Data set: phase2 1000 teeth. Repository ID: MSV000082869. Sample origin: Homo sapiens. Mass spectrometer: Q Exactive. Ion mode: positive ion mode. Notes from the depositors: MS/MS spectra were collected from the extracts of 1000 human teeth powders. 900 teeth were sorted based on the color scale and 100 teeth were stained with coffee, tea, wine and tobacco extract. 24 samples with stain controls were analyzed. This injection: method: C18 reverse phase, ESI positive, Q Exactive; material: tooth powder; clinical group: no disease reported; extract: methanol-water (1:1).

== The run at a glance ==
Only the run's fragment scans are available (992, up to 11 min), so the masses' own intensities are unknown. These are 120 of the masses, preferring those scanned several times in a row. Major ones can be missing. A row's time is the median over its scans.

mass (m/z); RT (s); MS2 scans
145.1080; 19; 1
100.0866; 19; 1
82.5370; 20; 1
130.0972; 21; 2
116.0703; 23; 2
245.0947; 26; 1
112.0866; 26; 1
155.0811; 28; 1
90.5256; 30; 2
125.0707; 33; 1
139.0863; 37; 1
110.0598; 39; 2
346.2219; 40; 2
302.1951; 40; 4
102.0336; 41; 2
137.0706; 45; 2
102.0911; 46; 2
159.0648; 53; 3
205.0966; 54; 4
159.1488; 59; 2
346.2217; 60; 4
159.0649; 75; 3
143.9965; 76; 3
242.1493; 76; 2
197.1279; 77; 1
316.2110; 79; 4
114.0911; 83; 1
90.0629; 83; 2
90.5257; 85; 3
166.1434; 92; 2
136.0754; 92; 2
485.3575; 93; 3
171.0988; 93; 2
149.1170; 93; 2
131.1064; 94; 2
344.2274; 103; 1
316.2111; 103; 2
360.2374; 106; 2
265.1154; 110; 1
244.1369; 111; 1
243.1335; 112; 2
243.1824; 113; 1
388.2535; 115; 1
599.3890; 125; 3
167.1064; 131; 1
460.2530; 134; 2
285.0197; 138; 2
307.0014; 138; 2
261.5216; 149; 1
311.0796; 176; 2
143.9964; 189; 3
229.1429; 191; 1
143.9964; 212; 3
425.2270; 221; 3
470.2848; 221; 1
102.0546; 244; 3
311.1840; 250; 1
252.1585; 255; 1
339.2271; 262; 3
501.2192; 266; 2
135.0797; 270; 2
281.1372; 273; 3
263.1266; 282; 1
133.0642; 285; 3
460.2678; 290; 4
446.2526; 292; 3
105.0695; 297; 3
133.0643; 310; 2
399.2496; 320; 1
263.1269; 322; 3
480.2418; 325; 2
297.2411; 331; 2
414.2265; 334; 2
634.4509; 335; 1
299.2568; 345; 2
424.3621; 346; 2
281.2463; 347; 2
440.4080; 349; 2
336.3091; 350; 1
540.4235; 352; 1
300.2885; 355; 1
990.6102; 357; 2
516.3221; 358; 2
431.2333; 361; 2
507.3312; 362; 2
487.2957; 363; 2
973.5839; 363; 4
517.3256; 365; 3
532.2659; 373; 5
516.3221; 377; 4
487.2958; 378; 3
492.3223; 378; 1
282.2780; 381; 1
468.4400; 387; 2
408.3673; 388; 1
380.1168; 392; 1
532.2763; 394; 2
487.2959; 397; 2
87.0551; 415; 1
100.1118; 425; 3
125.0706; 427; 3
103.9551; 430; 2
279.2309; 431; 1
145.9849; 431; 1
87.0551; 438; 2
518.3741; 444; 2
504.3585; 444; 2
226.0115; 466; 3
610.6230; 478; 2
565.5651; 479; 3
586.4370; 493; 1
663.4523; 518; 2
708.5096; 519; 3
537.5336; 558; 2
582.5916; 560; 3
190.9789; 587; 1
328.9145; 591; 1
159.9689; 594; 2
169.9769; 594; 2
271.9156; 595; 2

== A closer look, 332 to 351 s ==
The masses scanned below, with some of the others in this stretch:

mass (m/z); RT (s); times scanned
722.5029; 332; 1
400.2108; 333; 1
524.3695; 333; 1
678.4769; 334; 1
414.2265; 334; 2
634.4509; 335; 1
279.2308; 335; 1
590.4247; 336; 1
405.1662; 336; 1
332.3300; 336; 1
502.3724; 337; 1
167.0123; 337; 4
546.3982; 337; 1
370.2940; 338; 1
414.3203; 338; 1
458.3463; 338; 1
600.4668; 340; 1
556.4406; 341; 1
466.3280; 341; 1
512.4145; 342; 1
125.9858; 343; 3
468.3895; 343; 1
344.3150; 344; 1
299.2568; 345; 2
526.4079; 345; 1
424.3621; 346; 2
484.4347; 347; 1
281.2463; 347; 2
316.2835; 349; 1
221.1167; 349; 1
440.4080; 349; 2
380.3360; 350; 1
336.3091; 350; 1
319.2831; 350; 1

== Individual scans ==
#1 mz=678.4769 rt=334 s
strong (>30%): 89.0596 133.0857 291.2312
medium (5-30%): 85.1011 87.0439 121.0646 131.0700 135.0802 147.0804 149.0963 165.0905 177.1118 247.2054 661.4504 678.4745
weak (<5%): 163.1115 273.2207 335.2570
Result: Tentatively CCCCCCCCCc1ccc(OCCOCCOCCOCCOCCOCCOCCOCCOCCOCCO)cc1 or a related isomer (C35H64O11, [M+NH4]+).
Annotated peaks:
- 85.1011: C6H13+
- 87.0439: C4H7O2+
- 89.0596: C4H9O2+
- 121.0646: C8H9O+
- 131.0700: C6H11O3+
- 133.0857: C6H13O3+
- 135.0802: C9H11O+
- 147.0804: C10H11O+
- 149.0963: C10H13O+
- 163.1115: C11H15O+
- 165.0905: C10H13O2+
- 177.1118: C8H17O4+
- 247.2054: C17H27O+
- 273.2207: C19H29O+
- 291.2312: C19H31O2+
- 661.4504: C35H65O11+ loss of NH3
- 678.4745: C35H68NO11+ precursor
Structure candidates for C35H64O11 [M+NH4]+, most likely first:
- CCCCCCCCCc1ccc(OCCOCCOCCOCCOCCOCCOCCOCCOCCOCCO)cc1 0.18
- CCCCCCC(C)(C)c1ccc(OCCOCCOCCOCCOCCOCCOCCOCCOCCOCCO)cc1 0.14
- CC(C)CC(C)CC(C)c1ccc(OCCOCCOCCOCCOCCOCCOCCOCCOCCOCCO)cc1 0.06
- not listed 0.62

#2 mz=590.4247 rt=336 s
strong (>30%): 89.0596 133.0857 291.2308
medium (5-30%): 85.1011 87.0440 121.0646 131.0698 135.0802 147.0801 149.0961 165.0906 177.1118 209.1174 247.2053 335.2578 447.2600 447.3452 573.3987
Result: Tentatively CCCCCCCCCc1ccc(OCCOCCOCCOCCOCCOCCOCCOCCO)cc1 or a related isomer (C31H56O9, [M+NH4]+).
Annotated peaks:
- 85.1011: C6H13+
- 87.0440: C4H7O2+
- 121.0646: C8H9O+
- 131.0698: C6H11O3+
- 135.0802: C9H11O+
- 147.0801: C10H11O+
- 149.0961: C10H13O+
- 165.0906: C10H13O2+
- 209.1174: C12H17O3+
- 247.2053: C17H27O+
- 291.2308: C19H31O2+
- 447.3452: C28H47O4+
- 573.3987: C31H57O9+ loss of NH3
Structure candidates for C31H56O9 [M+NH4]+, most likely first:
- CCCCCCCCCc1ccc(OCCOCCOCCOCCOCCOCCOCCOCCO)cc1 0.30
- CCCCCCC(C)(C)c1ccc(OCCOCCOCCOCCOCCOCCOCCOCCO)cc1 0.20
- not listed 0.50

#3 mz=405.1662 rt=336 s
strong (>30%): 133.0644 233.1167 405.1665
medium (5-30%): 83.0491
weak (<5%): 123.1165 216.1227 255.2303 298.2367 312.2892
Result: Tentative composition C23H26NaO5+. This scan alone may not settle the call.
Annotated peaks:
- 83.0491: C5H7O+
- 133.0644: C9H9O+
- 233.1167: C14H17O3+
- 405.1665: C23H26NaO5+ precursor
Structure candidates for C23H26O5 [M+Na]+, most likely first:
- COc1ccc(C2CC(=O)c3c(OC)cc(OC)c(CC=C(C)C)c3O2)cc1 0.13
- not listed 0.87

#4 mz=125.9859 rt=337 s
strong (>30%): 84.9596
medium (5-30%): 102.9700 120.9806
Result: Probably not a sample metabolite as such: calcium adduct ion, CaC3H4NO2+.

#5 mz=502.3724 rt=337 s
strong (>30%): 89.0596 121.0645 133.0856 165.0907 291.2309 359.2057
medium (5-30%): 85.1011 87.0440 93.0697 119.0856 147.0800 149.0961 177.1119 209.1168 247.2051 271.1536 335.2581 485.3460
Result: Likely formula C27H48O7 ([M+NH4]+, ion C27H52NO7+).
Annotated peaks:
- 85.1011: C6H13+
- 87.0440: C4H7O2+
- 93.0697: C7H9+
- 119.0856: C9H11+
- 121.0645: C8H9O+
- 147.0800: C10H11O+
- 149.0961: C10H13O+
- 165.0907: C10H13O2+
- 209.1168: C12H17O3+
- 247.2051: C17H27O+
- 271.1536: C14H23O5+
- 359.2057: C18H31O7+
- 485.3460: C27H49O7+ loss of NH3
Structure candidates for C27H48O7 [M+NH4]+, most likely first:
- CCCCCCC(C)(C)c1ccc(OCCOCCOCCOCCOCCOCCO)cc1 0.21
- CCCCCCCCCc1ccc(OCCOCCOCCOCCOCCOCCO)cc1 0.14
- not listed 0.65

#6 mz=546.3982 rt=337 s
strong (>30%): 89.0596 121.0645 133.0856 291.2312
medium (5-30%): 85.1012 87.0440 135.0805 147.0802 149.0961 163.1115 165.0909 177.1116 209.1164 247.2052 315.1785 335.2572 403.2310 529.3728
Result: Tentatively CCCCCCCCCc1ccc(OCCOCCOCCOCCOCCOCCOCCO)cc1 or a related isomer (C29H52O8, [M+NH4]+). Likely class: Benzene and substituted derivatives.
Annotated peaks:
- 85.1012: C6H13+
- 87.0440: C4H7O2+
- 121.0645: C8H9O+
- 135.0805: C9H11O+
- 147.0802: C10H11O+
- 149.0961: C10H13O+
- 163.1115: C11H15O+
- 165.0909: C10H13O2+
- 209.1164: C12H17O3+
- 247.2052: C17H27O+
- 291.2312: C19H31O2+
- 315.1785: C16H27O6+
- 403.2310: C20H35O8+
- 529.3728: C29H53O8+ loss of NH3
Structure candidates for C29H52O8 [M+NH4]+, most likely first:
- CCCCCCCCCc1ccc(OCCOCCOCCOCCOCCOCCOCCO)cc1 0.22
- CCCCCCC(C)(C)c1ccc(OCCOCCOCCOCCOCCOCCOCCO)cc1 0.18
- not listed 0.60

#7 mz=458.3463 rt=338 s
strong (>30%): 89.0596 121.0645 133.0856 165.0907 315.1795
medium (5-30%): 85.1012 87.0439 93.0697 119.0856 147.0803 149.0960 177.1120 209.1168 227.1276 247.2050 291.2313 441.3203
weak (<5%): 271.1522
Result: Likely formula C25H44O6 ([M+NH4]+, ion C25H48NO6+). Likely class: Benzene and substituted derivatives.
Annotated peaks:
- 85.1012: C6H13+
- 87.0439: C4H7O2+
- 93.0697: C7H9+
- 119.0856: C9H11+
- 121.0645: C8H9O+
- 147.0803: C10H11O+
- 149.0960: C10H13O+
- 165.0907: C10H13O2+
- 209.1168: C12H17O3+
- 227.1276: C12H19O4+
- 247.2050: C17H27O+
- 315.1795: C16H27O6+
- 441.3203: C25H45O6+ loss of NH3
Structure candidates for C25H44O6 [M+NH4]+, most likely first:
- CCCCCCC(C)(C)c1ccc(OCCOCCOCCOCCOCCO)cc1 0.28
- CCCCCCCCCc1ccc(OCCOCCOCCOCCOCCO)cc1 0.14
- not listed 0.58

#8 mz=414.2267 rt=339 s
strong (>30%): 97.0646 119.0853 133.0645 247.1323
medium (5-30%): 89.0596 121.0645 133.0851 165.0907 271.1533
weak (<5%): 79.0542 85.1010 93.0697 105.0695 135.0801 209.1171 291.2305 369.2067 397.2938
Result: Likely formula C24H28O5 ([M+NH4]+, ion C24H32NO5+).
Annotated peaks:
- 85.1010: C6H13+
- 97.0646: C6H9O+
- 105.0695: C8H9+
- 119.0853: C9H11+
- 121.0645: C8H9O+
- 133.0645: C9H9O+
- 165.0907: C10H13O2+
- 247.1323: C15H19O3+
- 271.1533: C14H23O5+

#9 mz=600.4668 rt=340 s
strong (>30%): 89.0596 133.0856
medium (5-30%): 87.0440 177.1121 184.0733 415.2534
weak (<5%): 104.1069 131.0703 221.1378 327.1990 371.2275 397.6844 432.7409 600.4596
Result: Likely Polidocanol, CCCCCCCCCCCCOCCOCCOCCOCCOCCOCCOCCOCCOCCO or a close isomer (C30H62O10, [M+NH4]+).
Annotated peaks:
- 87.0440: C4H7O2+
- 89.0596: C4H9O2+
- 133.0856: C6H13O3+
- 177.1121: C8H17O4+
- 415.2534: C18H39O10+

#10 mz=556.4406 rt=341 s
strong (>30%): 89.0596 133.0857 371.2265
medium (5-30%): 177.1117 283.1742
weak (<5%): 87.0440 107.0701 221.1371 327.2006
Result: Likely Octaethylene glycol monododecyl ether, CCCCCCCCCCCCOCCOCCOCCOCCOCCOCCOCCOCCO or a close isomer (C28H58O9, [M+NH4]+).
Annotated peaks:
- 89.0596: C4H9O2+
- 133.0857: C6H13O3+
- 177.1117: C8H17O4+
- 221.1371: C10H21O5+
- 283.1742: C12H27O7+
- 327.2006: C14H31O8+
- 371.2265: C16H35O9+

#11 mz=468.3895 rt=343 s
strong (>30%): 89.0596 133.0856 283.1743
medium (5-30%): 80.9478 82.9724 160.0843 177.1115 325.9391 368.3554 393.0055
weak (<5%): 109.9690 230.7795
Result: Likely formula C24H50O7 ([M+NH4]+, ion C24H54NO7+).
Annotated peaks:
- 283.1743: C12H27O7+
Structure candidates for C24H50O7 [M+NH4]+, most likely first:
- Hexaethylene glycol monododecyl ether, CCCCCCCCCCCCOCCOCCOCCOCCOCCOCCO 0.15
- CCCCCCCCCCC(C)OCCOCCOCCOCCOCCOCCO (in silico) 0.05
- CCCCCCCC(CCCC)OCCOCCOCCOCCOCCOCCO 0.04
- not listed 0.76

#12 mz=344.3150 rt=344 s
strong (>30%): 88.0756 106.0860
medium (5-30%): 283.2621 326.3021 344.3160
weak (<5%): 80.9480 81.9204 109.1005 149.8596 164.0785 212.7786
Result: Likely N,N-bis(2-hydroxyethyl)hexadecanamide, CCCCCCCCCCCCCCCC(=O)N(CCO)CCO or a close isomer (C20H41NO3, [M+H]+). Likely class: Fatty Acyls.
Annotated peaks:
- 88.0756: C4H10NO+
- 106.0860: C4H12NO2+
- 283.2621: C18H35O2+ loss of C2H7NO
- 344.3160: C20H42NO3+ precursor

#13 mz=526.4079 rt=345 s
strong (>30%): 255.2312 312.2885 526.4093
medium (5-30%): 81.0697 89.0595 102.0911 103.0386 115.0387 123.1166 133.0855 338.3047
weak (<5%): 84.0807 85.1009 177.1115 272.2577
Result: Candidate ion formulas, none certain: C30H56NO6+ 0.90. Under C30H56NO6+: assigned ions: 338.3047 C21H40NO2+, 312.2885 C19H38NO2+, 255.2312 C16H31O2+, 123.1166 C9H15+, 115.0387 C5H7O3+, 103.0386 C4H7O3+, 81.0697 C6H9+.

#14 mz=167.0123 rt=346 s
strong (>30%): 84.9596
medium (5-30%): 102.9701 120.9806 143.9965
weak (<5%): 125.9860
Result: Reads as inorganic or metal-containing ion.

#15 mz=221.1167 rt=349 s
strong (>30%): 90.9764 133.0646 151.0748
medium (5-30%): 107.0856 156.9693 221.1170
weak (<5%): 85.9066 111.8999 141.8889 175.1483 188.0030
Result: Ion formula C13H17O3+; adduct and structure open. This scan alone may not settle the call.
Annotated peaks:
- 107.0856: C8H11+
- 133.0646: C9H9O+ loss of C4H8O2
- 151.0748: C9H11O2+ loss of C4H6O
- 221.1170: C13H17O3+ precursor
Structure candidates for C13H16O3 [M+H]+, most likely first:
- Cc1ccc(C(=O)OCC=CCO)c(C)c1 (in silico) 0.04
- Cc1cccc(C(=O)OCC=CCO)c1C (in silico) 0.03
- CCc1ccc(C(=O)OCC=CCO)cc1 0.03
- not listed 0.90

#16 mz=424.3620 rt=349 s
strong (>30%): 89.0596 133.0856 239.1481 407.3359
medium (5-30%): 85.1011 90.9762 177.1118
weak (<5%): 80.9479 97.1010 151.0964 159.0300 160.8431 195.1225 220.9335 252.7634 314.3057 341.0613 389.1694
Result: Likely Laureth-5, CCCCCCCCCCCCOCCOCCOCCOCCOCCO or a close isomer (C22H46O6, [M+NH4]+).
Annotated peaks:
- 85.1011: C6H13+
- 151.0964: C6H15O4+
- 239.1481: C10H23O6+
- 407.3359: C22H47O6+ loss of NH3

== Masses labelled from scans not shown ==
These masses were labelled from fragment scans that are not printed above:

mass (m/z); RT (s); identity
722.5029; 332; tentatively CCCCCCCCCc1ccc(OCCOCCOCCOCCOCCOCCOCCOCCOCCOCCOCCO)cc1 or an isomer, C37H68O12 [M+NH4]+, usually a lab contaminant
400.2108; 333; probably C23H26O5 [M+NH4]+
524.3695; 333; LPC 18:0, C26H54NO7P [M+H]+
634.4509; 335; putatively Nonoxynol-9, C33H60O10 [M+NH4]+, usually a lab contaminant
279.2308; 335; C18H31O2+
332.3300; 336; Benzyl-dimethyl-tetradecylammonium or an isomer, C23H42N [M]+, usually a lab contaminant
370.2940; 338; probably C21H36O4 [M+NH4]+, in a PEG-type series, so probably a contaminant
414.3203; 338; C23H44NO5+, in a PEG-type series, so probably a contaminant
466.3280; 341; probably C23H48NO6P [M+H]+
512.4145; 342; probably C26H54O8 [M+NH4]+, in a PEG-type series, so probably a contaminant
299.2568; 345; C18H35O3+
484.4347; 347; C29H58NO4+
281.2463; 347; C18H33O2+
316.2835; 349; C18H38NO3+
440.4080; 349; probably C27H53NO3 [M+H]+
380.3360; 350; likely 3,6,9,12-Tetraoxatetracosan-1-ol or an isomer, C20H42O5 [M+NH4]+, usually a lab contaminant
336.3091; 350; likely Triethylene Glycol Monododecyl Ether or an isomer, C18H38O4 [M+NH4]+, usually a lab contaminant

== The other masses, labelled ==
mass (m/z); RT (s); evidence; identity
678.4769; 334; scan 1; tentatively CCCCCCCCCc1ccc(OCCOCCOCCOCCOCCOCCOCCOCCOCCOCCO)cc1 or an isomer, C35H64O11 [M+NH4]+, usually a lab contaminant
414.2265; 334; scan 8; probably C24H28O5 [M+NH4]+
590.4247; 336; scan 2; tentatively CCCCCCCCCc1ccc(OCCOCCOCCOCCOCCOCCOCCOCCO)cc1 or an isomer, C31H56O9 [M+NH4]+, usually a lab contaminant
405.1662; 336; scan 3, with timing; probably [M+Na]+ of the molecule that gives 400.2108 (C23H26O5)
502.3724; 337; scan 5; probably C27H48O7 [M+NH4]+, in a PEG-type series, so probably a contaminant
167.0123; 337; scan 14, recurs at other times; probably an inorganic or metal-containing ion (perhaps background, or a peak's tail)
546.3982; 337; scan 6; tentatively CCCCCCCCCc1ccc(OCCOCCOCCOCCOCCOCCOCCO)cc1 or an isomer, C29H52O8 [M+NH4]+, usually a lab contaminant
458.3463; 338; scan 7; probably C25H44O6 [M+NH4]+, in a PEG-type series, so probably a contaminant
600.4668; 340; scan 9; likely Polidocanol or an isomer, C30H62O10 [M+NH4]+, usually a lab contaminant
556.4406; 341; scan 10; likely Octaethylene glycol monododecyl ether or an isomer, C28H58O9 [M+NH4]+, usually a lab contaminant
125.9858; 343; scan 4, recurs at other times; probably a calcium adduct ion (perhaps background, or a peak's tail)
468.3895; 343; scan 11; probably C24H50O7 [M+NH4]+, in a PEG-type series, so probably a contaminant
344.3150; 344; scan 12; likely N,N-bis(2-hydroxyethyl)hexadecanamide or an isomer, C20H41NO3 [M+H]+, usually a lab contaminant
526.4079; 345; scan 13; not assigned
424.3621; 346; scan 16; likely Laureth-5 or an isomer, C22H46O6 [M+NH4]+, usually a lab contaminant
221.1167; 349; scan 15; probably C13H17O3+
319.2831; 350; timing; probably [M+H]+ of the molecule that gives 336.3091 (likely Triethylene Glycol Monododecyl Ether or an isomer), usually a lab contaminant

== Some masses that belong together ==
- At 333 s, 2 masses probably come from one molecule, C23H26O5: 400.2108 [M+NH4]+ and 405.1662 [M+Na]+.
- At 350 s, 2 masses probably come from one molecule, likely Triethylene Glycol Monododecyl Ether or an isomer (C18H38O4), usually a lab contaminant: 336.3091 [M+NH4]+ and 319.2831 [M+H]+.